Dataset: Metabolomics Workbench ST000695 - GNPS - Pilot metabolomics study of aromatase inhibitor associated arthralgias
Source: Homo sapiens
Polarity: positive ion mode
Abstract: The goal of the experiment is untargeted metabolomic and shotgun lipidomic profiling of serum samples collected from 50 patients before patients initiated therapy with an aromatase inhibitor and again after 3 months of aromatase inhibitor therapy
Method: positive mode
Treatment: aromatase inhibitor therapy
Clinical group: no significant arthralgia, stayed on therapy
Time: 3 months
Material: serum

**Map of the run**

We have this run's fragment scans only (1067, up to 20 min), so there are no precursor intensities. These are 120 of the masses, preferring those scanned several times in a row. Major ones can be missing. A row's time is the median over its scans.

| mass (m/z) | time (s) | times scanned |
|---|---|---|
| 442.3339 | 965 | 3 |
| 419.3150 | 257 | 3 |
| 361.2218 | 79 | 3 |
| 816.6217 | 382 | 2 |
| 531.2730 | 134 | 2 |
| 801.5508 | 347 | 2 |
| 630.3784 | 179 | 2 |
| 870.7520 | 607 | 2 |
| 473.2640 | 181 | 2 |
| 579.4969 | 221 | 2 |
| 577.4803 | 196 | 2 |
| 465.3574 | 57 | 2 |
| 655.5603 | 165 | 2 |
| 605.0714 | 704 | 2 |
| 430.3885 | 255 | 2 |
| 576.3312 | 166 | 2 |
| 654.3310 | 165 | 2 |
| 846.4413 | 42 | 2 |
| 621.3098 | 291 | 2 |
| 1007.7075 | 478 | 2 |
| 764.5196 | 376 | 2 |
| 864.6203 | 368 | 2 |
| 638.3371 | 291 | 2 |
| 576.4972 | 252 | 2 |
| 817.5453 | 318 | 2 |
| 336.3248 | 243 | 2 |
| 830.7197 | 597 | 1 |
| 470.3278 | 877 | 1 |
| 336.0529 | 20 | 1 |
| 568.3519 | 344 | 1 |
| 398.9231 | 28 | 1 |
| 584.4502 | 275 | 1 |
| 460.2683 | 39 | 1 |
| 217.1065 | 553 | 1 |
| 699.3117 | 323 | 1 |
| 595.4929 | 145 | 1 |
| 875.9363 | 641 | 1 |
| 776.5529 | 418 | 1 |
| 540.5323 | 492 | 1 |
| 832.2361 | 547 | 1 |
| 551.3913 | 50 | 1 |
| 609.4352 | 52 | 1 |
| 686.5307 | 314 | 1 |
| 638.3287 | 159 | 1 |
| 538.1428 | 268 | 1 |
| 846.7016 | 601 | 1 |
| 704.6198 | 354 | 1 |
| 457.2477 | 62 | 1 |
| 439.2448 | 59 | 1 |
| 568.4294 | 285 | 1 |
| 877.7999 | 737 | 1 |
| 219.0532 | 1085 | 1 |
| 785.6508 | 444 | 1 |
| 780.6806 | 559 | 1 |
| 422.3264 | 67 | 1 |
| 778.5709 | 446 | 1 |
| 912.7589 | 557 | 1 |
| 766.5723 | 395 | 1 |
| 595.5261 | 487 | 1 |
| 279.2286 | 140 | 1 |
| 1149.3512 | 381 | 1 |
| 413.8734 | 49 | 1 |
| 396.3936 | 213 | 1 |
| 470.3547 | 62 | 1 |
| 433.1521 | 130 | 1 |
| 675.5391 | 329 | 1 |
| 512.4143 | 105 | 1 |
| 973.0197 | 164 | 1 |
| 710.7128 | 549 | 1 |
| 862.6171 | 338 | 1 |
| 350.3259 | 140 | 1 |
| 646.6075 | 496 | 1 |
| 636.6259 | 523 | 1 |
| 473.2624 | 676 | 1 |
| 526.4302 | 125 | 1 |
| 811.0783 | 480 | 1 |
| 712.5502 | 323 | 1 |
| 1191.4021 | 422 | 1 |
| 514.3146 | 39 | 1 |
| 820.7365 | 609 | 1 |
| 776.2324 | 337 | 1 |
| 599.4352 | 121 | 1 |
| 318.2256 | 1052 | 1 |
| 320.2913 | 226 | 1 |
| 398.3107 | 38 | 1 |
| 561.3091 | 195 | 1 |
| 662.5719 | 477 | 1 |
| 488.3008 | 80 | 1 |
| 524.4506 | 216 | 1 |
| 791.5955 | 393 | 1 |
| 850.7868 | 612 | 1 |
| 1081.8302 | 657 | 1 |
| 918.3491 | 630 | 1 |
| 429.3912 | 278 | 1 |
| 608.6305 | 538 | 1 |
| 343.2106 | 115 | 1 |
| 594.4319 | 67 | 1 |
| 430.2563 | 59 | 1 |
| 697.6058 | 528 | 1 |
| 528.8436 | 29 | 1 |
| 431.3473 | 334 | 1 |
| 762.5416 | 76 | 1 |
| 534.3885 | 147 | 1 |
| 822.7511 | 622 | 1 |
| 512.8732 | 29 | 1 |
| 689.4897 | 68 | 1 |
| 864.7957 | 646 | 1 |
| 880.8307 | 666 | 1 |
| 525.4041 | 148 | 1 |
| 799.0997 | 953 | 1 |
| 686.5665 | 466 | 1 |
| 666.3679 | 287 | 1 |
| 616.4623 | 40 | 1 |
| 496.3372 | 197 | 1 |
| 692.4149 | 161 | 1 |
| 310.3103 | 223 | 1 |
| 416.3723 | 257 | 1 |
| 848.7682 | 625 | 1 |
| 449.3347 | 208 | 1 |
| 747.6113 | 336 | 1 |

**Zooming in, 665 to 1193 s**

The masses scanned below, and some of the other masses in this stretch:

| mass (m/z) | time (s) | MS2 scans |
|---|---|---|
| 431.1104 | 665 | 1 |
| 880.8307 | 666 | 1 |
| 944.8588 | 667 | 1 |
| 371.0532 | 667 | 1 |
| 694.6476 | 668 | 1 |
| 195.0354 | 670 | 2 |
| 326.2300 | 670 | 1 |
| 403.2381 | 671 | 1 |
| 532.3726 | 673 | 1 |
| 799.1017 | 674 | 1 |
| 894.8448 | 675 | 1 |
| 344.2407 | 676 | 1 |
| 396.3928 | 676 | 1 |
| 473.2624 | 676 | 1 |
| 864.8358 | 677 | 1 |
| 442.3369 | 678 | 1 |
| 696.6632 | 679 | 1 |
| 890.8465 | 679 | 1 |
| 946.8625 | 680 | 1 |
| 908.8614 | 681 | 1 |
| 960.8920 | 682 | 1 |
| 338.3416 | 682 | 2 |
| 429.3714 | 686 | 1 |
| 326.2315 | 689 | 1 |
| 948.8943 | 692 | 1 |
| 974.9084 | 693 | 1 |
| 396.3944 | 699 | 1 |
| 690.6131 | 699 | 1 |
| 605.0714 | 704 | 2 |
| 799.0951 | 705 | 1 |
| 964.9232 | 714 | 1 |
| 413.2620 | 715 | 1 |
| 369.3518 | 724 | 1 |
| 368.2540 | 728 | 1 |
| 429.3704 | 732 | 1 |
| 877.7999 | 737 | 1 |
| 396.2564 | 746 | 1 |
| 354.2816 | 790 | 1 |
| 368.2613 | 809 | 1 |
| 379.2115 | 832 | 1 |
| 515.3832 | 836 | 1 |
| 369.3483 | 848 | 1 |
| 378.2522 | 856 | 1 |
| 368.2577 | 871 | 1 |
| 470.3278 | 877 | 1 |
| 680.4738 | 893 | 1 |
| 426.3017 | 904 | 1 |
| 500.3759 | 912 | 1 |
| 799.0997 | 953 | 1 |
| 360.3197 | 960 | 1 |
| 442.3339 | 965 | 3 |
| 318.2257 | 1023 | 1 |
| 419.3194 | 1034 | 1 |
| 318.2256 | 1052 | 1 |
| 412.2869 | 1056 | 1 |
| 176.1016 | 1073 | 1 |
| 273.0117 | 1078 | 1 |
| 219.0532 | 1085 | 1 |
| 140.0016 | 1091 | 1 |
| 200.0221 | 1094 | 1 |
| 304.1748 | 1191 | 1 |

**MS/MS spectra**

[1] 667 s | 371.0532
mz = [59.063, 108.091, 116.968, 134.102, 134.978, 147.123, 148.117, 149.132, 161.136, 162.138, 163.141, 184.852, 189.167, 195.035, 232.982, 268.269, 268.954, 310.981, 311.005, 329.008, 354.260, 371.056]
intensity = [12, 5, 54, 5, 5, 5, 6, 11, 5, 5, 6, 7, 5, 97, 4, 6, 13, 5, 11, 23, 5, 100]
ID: Likely metal adduct ion. This scan alone may not settle the call.

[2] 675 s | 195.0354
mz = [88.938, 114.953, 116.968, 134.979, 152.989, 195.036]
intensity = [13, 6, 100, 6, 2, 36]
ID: Likely inorganic or metal-containing ion.

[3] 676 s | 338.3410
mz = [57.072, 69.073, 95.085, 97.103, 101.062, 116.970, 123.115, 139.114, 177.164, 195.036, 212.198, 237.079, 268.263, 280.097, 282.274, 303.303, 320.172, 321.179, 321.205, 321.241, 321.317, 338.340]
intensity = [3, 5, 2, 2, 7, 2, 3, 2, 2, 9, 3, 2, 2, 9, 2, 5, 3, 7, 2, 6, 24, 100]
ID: Ion formula C22H44NO+; adduct and structure open.

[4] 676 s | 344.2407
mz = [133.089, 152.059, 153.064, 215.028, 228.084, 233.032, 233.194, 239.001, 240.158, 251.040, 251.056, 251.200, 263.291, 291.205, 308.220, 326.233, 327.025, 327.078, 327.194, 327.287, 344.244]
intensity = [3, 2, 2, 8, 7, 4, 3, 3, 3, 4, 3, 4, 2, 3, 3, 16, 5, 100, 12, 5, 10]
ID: Ion formula probably C18H34NO5+. The call may need more than this one scan. Much of the strong signal is not assigned to this ion.

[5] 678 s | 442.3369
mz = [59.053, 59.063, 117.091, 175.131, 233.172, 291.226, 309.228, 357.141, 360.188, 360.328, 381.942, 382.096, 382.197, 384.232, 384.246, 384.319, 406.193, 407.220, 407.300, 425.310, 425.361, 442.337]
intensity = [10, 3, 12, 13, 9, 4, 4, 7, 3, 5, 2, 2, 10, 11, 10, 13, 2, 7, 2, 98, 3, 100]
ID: [M+NH4]+ of C21H44O8; best candidate, uncertain: PPG (7), CC(O)COC(C)COC(C)COC(C)COC(C)COC(C)COC(C)CO. This scan alone may not settle the call.
Peak assignments: 442.337 C21H48NO8+ precursor; 425.310 C21H45O8+ (NH3 lost); 117.091 C6H13O2+
Structure candidates for C21H44O8 [M+NH4]+, most likely first: PPG (7), CC(O)COC(C)COC(C)COC(C)COC(C)COC(C)COC(C)CO (0.56); not listed (0.44)

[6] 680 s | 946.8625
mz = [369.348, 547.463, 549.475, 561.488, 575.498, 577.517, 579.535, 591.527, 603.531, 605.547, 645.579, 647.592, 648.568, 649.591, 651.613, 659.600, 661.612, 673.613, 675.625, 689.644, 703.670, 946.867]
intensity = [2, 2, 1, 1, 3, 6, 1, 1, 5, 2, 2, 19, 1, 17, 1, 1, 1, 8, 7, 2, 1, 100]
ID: Ion formula probably C60H114NO6+. The selected precursor is its M+2 isotope peak.

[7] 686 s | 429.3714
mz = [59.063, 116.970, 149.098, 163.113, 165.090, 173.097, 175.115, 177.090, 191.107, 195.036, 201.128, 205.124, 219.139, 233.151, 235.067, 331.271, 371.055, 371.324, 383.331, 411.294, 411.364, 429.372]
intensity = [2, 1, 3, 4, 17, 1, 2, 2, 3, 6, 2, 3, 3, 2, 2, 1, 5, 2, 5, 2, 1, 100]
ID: Ion C29H49O2+, likely [M+H]+ of C29H48O2; structure open. Class: Prenol lipids.
Peak assignments: 429.372 C29H49O2+ precursor; 411.364 C29H47O+ (H2O lost); 383.331 C27H43O+ (C2H6O lost); 219.139 C14H19O2+; 201.128 C14H17O+; 191.107 C12H15O2+; 177.090 C11H13O2+; 165.090 C10H13O2+
Structure candidates for C29H48O2 [M+H]+, most likely first: Cc1c(C)c2c(c(C)c1O)CCC(C)(C=CCC(C)CCCC(C)CCCC(C)C)O2 (0.25); C=C(C)C(CCC(C)CCCC(C)C)CCC1(C)CCc2c(C)c(O)c(C)c(C)c2O1 (0.03); not listed (0.72)

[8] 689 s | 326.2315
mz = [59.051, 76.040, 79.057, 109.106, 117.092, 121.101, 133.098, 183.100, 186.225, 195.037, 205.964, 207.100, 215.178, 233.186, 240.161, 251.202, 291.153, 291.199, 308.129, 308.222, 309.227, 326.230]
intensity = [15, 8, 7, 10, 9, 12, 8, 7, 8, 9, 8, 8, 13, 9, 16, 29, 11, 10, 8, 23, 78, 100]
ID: Neutral losses: H2O to 308.222. Small ions: 121.101 C9H13+, 117.092 C6H13O2+.

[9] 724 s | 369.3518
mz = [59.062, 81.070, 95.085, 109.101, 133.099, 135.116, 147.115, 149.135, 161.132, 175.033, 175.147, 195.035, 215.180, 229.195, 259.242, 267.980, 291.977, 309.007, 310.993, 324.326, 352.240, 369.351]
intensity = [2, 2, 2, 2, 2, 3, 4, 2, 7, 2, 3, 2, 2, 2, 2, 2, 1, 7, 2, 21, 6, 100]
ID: Ion formula probably C27H45+. The call may need more than this one scan.

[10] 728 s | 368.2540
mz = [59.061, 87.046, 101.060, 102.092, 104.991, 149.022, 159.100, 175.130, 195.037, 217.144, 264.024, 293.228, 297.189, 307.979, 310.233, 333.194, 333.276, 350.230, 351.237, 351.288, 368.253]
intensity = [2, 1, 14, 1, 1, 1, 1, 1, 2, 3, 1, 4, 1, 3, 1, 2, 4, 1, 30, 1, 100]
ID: Small ions: 101.060 C5H9O2+, 59.061 C2H7N2+.

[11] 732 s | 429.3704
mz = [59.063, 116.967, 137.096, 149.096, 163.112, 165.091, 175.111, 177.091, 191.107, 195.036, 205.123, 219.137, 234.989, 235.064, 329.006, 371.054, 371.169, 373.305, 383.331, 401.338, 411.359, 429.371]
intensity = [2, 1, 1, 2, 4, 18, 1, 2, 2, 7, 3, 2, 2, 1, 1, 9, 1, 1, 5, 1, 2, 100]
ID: Ion C29H49O2+, likely [M+H]+ of C29H48O2; structure open. Class: Prenol lipids.
Peak assignments: 429.371 C29H49O2+ precursor; 411.359 C29H47O+ (H2O lost); 383.331 C27H43O+ (C2H6O lost); 219.137 C14H19O2+; 205.123 C13H17O2+; 191.107 C12H15O2+; 177.091 C11H13O2+; 175.111 C12H15O+; 165.091 C10H13O2+; 163.112 C11H15O+; 149.096 C10H13O+; 137.096 C9H13O+
Structure candidates for C29H48O2 [M+H]+, most likely first: Cc1c(C)c2c(c(C)c1O)CCC(C)(C=CCC(C)CCCC(C)CCCC(C)C)O2 (0.25); C=C(C)C(CCC(C)CCCC(C)C)CCC1(C)CCc2c(C)c(O)c(C)c(C)c2O1 (0.03); not listed (0.72)

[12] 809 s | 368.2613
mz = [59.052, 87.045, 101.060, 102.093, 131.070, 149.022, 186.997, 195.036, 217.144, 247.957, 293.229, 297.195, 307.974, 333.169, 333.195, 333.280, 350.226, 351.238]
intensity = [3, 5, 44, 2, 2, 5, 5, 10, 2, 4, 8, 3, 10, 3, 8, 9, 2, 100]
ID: Small ions: 101.060 C5H9O2+. Candidate ion formulas, none certain: C17H38NO7+, score 0.42.

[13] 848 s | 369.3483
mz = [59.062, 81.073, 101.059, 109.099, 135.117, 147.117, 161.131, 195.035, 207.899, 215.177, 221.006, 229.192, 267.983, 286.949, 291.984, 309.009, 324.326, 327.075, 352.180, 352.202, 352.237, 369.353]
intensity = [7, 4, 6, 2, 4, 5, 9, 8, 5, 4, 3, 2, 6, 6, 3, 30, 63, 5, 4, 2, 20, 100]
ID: Ion formula probably C27H45+. The call may need more than this one scan.

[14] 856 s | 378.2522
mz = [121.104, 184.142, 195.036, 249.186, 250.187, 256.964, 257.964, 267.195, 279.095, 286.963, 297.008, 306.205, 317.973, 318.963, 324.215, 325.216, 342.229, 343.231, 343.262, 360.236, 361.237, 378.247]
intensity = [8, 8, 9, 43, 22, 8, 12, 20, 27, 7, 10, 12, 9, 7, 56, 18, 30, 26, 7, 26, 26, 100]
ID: No annotation.

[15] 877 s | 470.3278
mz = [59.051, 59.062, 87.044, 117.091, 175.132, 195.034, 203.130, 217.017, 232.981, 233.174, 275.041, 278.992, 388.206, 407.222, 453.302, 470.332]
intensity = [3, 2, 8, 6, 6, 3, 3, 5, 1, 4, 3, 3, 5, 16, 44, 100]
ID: Neutral losses: NH3 to 453.302. Small ions: 117.091 C6H13O2+, 87.044 C4H7O2+.

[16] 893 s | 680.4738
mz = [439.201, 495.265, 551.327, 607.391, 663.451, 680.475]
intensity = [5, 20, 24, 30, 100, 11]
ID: Likely Tris(2,4-di-tert-butylphenyl)phosphate, CC(C)(C)c1ccc(OP(=O)(Oc2ccc(C(C)(C)C)cc2C(C)(C)C)Oc2ccc(C(C)(C)C)cc2C(C)(C)C)c(C(C)(C)C)c1 or a close isomer (C42H63O4P, [M+NH4]+). Class: Organic phosphoric acids and derivatives.
Peak assignments: 680.475 C42H67NO4P+ precursor; 663.451 C42H64O4P+ (NH3 lost); 607.391 C38H56O4P+ (C4H11N lost); 551.327 C34H48O4P+ (C8H19N lost); 495.265 C30H40O4P+ (C12H27N lost); 439.201 C26H32O4P+
Structure candidates for C42H63O4P [M+NH4]+, most likely first: Tris(2,4-di-tert-butylphenyl)phosphate, CC(C)(C)c1ccc(OP(=O)(Oc2ccc(C(C)(C)C)cc2C(C)(C)C)Oc2ccc(C(C)(C)C)cc2C(C)(C)C)c(C(C)(C)C)c1 (0.36); tris(3,5-ditert-butylphenyl) phosphate, CC(C)(C)c1cc(OP(=O)(Oc2cc(C(C)(C)C)cc(C(C)(C)C)c2)Oc2cc(C(C)(C)C)cc(C(C)(C)C)c2)cc(C(C)(C)C)c1 (0.04); not listed (0.60)

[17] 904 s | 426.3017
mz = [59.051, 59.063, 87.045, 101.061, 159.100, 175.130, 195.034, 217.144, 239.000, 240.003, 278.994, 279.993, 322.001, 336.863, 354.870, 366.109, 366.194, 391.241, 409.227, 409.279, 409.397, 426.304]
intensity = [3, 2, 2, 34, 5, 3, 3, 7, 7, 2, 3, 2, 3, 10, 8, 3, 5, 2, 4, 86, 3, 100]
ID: Small ions: 101.061 C5H9O2+. Candidate ion formulas, none certain: C24H44NO3S+, score 0.29.

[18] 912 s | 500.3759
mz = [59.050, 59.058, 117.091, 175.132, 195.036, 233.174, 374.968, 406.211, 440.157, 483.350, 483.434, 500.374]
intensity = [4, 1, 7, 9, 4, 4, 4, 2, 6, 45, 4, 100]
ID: Neutral losses: NH3 to 483.350. Small ions: 117.091 C6H13O2+, 59.050 C3H7O+. Candidate ion formulas, none certain: C28H54NO4S+, score 0.42.

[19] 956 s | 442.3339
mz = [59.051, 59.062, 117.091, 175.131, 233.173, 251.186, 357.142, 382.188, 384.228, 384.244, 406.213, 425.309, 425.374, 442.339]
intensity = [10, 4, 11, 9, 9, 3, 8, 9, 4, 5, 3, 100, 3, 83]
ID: [M+NH4]+ of C21H44O8; best candidate, uncertain: PPG (7), CC(O)COC(C)COC(C)COC(C)COC(C)COC(C)COC(C)CO. This scan alone may not settle the call.
Peak assignments: 442.339 C21H48NO8+ precursor; 425.309 C21H45O8+ (NH3 lost); 233.173 C12H25O4+; 117.091 C6H13O2+
Structure candidates for C21H44O8 [M+NH4]+, most likely first: PPG (7), CC(O)COC(C)COC(C)COC(C)COC(C)COC(C)COC(C)CO (0.59); not listed (0.41)

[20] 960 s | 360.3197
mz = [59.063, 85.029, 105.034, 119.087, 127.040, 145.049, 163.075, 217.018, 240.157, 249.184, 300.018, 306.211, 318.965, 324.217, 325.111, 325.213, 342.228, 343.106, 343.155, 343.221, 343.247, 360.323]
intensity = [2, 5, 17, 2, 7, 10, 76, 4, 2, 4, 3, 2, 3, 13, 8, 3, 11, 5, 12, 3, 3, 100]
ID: Small ions: 127.040 C6H7O3+, 85.029 C4H5O2+. Candidate ion formulas, none certain: C19H42N3O3+, score 0.35.

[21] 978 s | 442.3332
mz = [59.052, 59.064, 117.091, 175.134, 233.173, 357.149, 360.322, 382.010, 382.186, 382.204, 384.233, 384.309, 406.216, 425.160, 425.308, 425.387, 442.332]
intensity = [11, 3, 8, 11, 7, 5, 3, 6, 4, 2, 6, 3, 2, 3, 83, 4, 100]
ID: Neutral losses: NH3 to 425.308. Small ions: 117.091 C6H13O2+. Candidate ion formulas, none certain: C25H48NO3S+, score 0.27.

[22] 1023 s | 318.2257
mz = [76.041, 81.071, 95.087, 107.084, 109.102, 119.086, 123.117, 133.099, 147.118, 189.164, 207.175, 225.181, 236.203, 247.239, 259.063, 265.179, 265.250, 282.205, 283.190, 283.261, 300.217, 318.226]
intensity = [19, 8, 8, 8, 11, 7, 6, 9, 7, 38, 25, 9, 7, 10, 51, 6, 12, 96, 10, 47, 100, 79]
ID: Ion formula probably C16H32NO5+.
Peak assignments: 318.226 C16H32NO5+ precursor; 300.217 C16H30NO4+ (H2O lost); 283.190 C16H27O4+ (H2O + NH3 lost); 282.205 C16H28NO3+ (2 H2O lost); 265.179 C16H25O3+ (2 H2O + NH3 lost); 207.175 C14H23O+; 189.164 C14H21+; 123.117 C9H15+ (C7H17NO5 lost); 119.086 C9H11+; 109.102 C8H13+; 81.071 C6H9+

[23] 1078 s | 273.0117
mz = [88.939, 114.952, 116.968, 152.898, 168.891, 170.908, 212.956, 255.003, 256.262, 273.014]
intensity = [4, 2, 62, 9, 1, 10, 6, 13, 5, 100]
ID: Likely inorganic or metal-containing ion.

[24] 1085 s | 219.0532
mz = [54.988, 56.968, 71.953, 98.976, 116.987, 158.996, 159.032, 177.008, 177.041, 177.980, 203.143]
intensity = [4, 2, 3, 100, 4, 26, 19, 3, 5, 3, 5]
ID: Likely metal adduct ion.

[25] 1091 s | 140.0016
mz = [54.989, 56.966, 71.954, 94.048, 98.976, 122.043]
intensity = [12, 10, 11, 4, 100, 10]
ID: Likely inorganic or metal-containing ion.

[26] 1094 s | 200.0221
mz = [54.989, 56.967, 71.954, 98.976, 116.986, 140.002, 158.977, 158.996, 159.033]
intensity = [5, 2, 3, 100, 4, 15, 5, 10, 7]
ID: Reads as calcium adduct ion (CaC6H10NO4+).

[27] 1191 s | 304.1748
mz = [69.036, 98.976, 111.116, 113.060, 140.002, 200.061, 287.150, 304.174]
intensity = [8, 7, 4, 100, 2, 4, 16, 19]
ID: Ion formula probably C14H26NO6+. The call may need more than this one scan.
Peak assignments: 304.174 C14H26NO6+ precursor; 287.150 C14H23O6+ (NH3 lost); 113.060 C6H9O2+ (C8H17NO4 lost)
Structure candidates for C14H22O6 [M+NH4]+, most likely first: C=C(C)C(=O)OCCOCCOCCOC(=O)C(=C)C (0.38); not listed (0.62)

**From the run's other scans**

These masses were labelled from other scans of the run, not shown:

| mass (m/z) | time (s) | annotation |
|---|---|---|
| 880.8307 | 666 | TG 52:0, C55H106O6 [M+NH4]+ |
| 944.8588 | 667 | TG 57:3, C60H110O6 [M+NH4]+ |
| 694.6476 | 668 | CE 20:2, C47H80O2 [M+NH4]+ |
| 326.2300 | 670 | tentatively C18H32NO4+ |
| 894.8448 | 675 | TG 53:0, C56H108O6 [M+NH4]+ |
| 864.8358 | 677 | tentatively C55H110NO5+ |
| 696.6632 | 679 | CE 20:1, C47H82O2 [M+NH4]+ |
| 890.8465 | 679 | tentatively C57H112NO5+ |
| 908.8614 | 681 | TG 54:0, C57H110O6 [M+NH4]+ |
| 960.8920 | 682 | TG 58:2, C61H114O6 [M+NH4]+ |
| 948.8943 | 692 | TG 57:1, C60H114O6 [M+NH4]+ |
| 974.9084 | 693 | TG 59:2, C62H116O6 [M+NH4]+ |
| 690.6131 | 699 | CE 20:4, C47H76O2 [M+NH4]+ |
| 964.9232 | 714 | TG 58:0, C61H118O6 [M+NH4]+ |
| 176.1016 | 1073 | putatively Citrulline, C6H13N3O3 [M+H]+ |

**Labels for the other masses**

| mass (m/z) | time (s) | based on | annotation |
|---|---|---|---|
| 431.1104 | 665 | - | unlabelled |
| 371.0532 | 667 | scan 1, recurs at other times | probably a metal adduct ion (perhaps background, or a peak's tail) |
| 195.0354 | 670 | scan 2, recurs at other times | probably an inorganic or metal-containing ion (perhaps background, or a peak's tail) |
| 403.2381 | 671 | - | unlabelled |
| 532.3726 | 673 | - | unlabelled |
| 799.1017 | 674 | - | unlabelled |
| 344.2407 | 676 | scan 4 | tentatively C18H34NO5+ (the spectrum may be mixed) |
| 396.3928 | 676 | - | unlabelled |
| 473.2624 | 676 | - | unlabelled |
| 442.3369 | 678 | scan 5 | tentatively PPG (7), C21H44O8 [M+NH4]+, usually a lab contaminant |
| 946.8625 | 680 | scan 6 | perhaps an isotope peak of C60H114NO6+ |
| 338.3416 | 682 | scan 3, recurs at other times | probably C22H44NO+ (perhaps background, or a peak's tail) |
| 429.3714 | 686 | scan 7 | probably C29H48O2 [M+H]+ |
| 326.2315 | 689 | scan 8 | unlabelled |
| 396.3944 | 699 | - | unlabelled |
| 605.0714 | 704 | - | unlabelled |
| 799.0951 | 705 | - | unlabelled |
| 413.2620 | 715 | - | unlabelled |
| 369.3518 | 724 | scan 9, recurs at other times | tentatively C27H45+ (perhaps background, or a peak's tail) |
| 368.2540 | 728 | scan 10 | unlabelled |
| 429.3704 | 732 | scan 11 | probably C29H48O2 [M+H]+ |
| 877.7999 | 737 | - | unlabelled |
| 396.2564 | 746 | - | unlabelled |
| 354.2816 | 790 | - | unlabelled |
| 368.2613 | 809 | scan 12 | unlabelled |
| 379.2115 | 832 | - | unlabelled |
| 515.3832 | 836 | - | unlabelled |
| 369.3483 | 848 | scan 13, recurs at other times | tentatively C27H45+ (perhaps background, or a peak's tail) |
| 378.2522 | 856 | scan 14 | unlabelled |
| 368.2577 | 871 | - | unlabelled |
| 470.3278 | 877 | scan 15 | unlabelled |
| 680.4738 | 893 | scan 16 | likely Tris(2,4-di-tert-butylphenyl)phosphate or an isomer, C42H63O4P [M+NH4]+, usually a lab contaminant |
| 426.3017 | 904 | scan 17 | unlabelled |
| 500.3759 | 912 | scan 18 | unlabelled |
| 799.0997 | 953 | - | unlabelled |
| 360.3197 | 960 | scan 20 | unlabelled |
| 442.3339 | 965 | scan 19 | tentatively PPG (7), C21H44O8 [M+NH4]+, usually a lab contaminant |
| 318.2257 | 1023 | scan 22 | tentatively C16H32NO5+ |
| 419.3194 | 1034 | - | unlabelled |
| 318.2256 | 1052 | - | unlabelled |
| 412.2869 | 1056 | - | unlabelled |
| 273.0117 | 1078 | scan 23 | probably an inorganic or metal-containing ion |
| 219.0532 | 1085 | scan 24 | probably a metal adduct ion |
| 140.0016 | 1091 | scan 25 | probably an inorganic or metal-containing ion |
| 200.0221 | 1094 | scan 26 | probably a calcium adduct ion |
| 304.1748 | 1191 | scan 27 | tentatively C14H26NO6+ |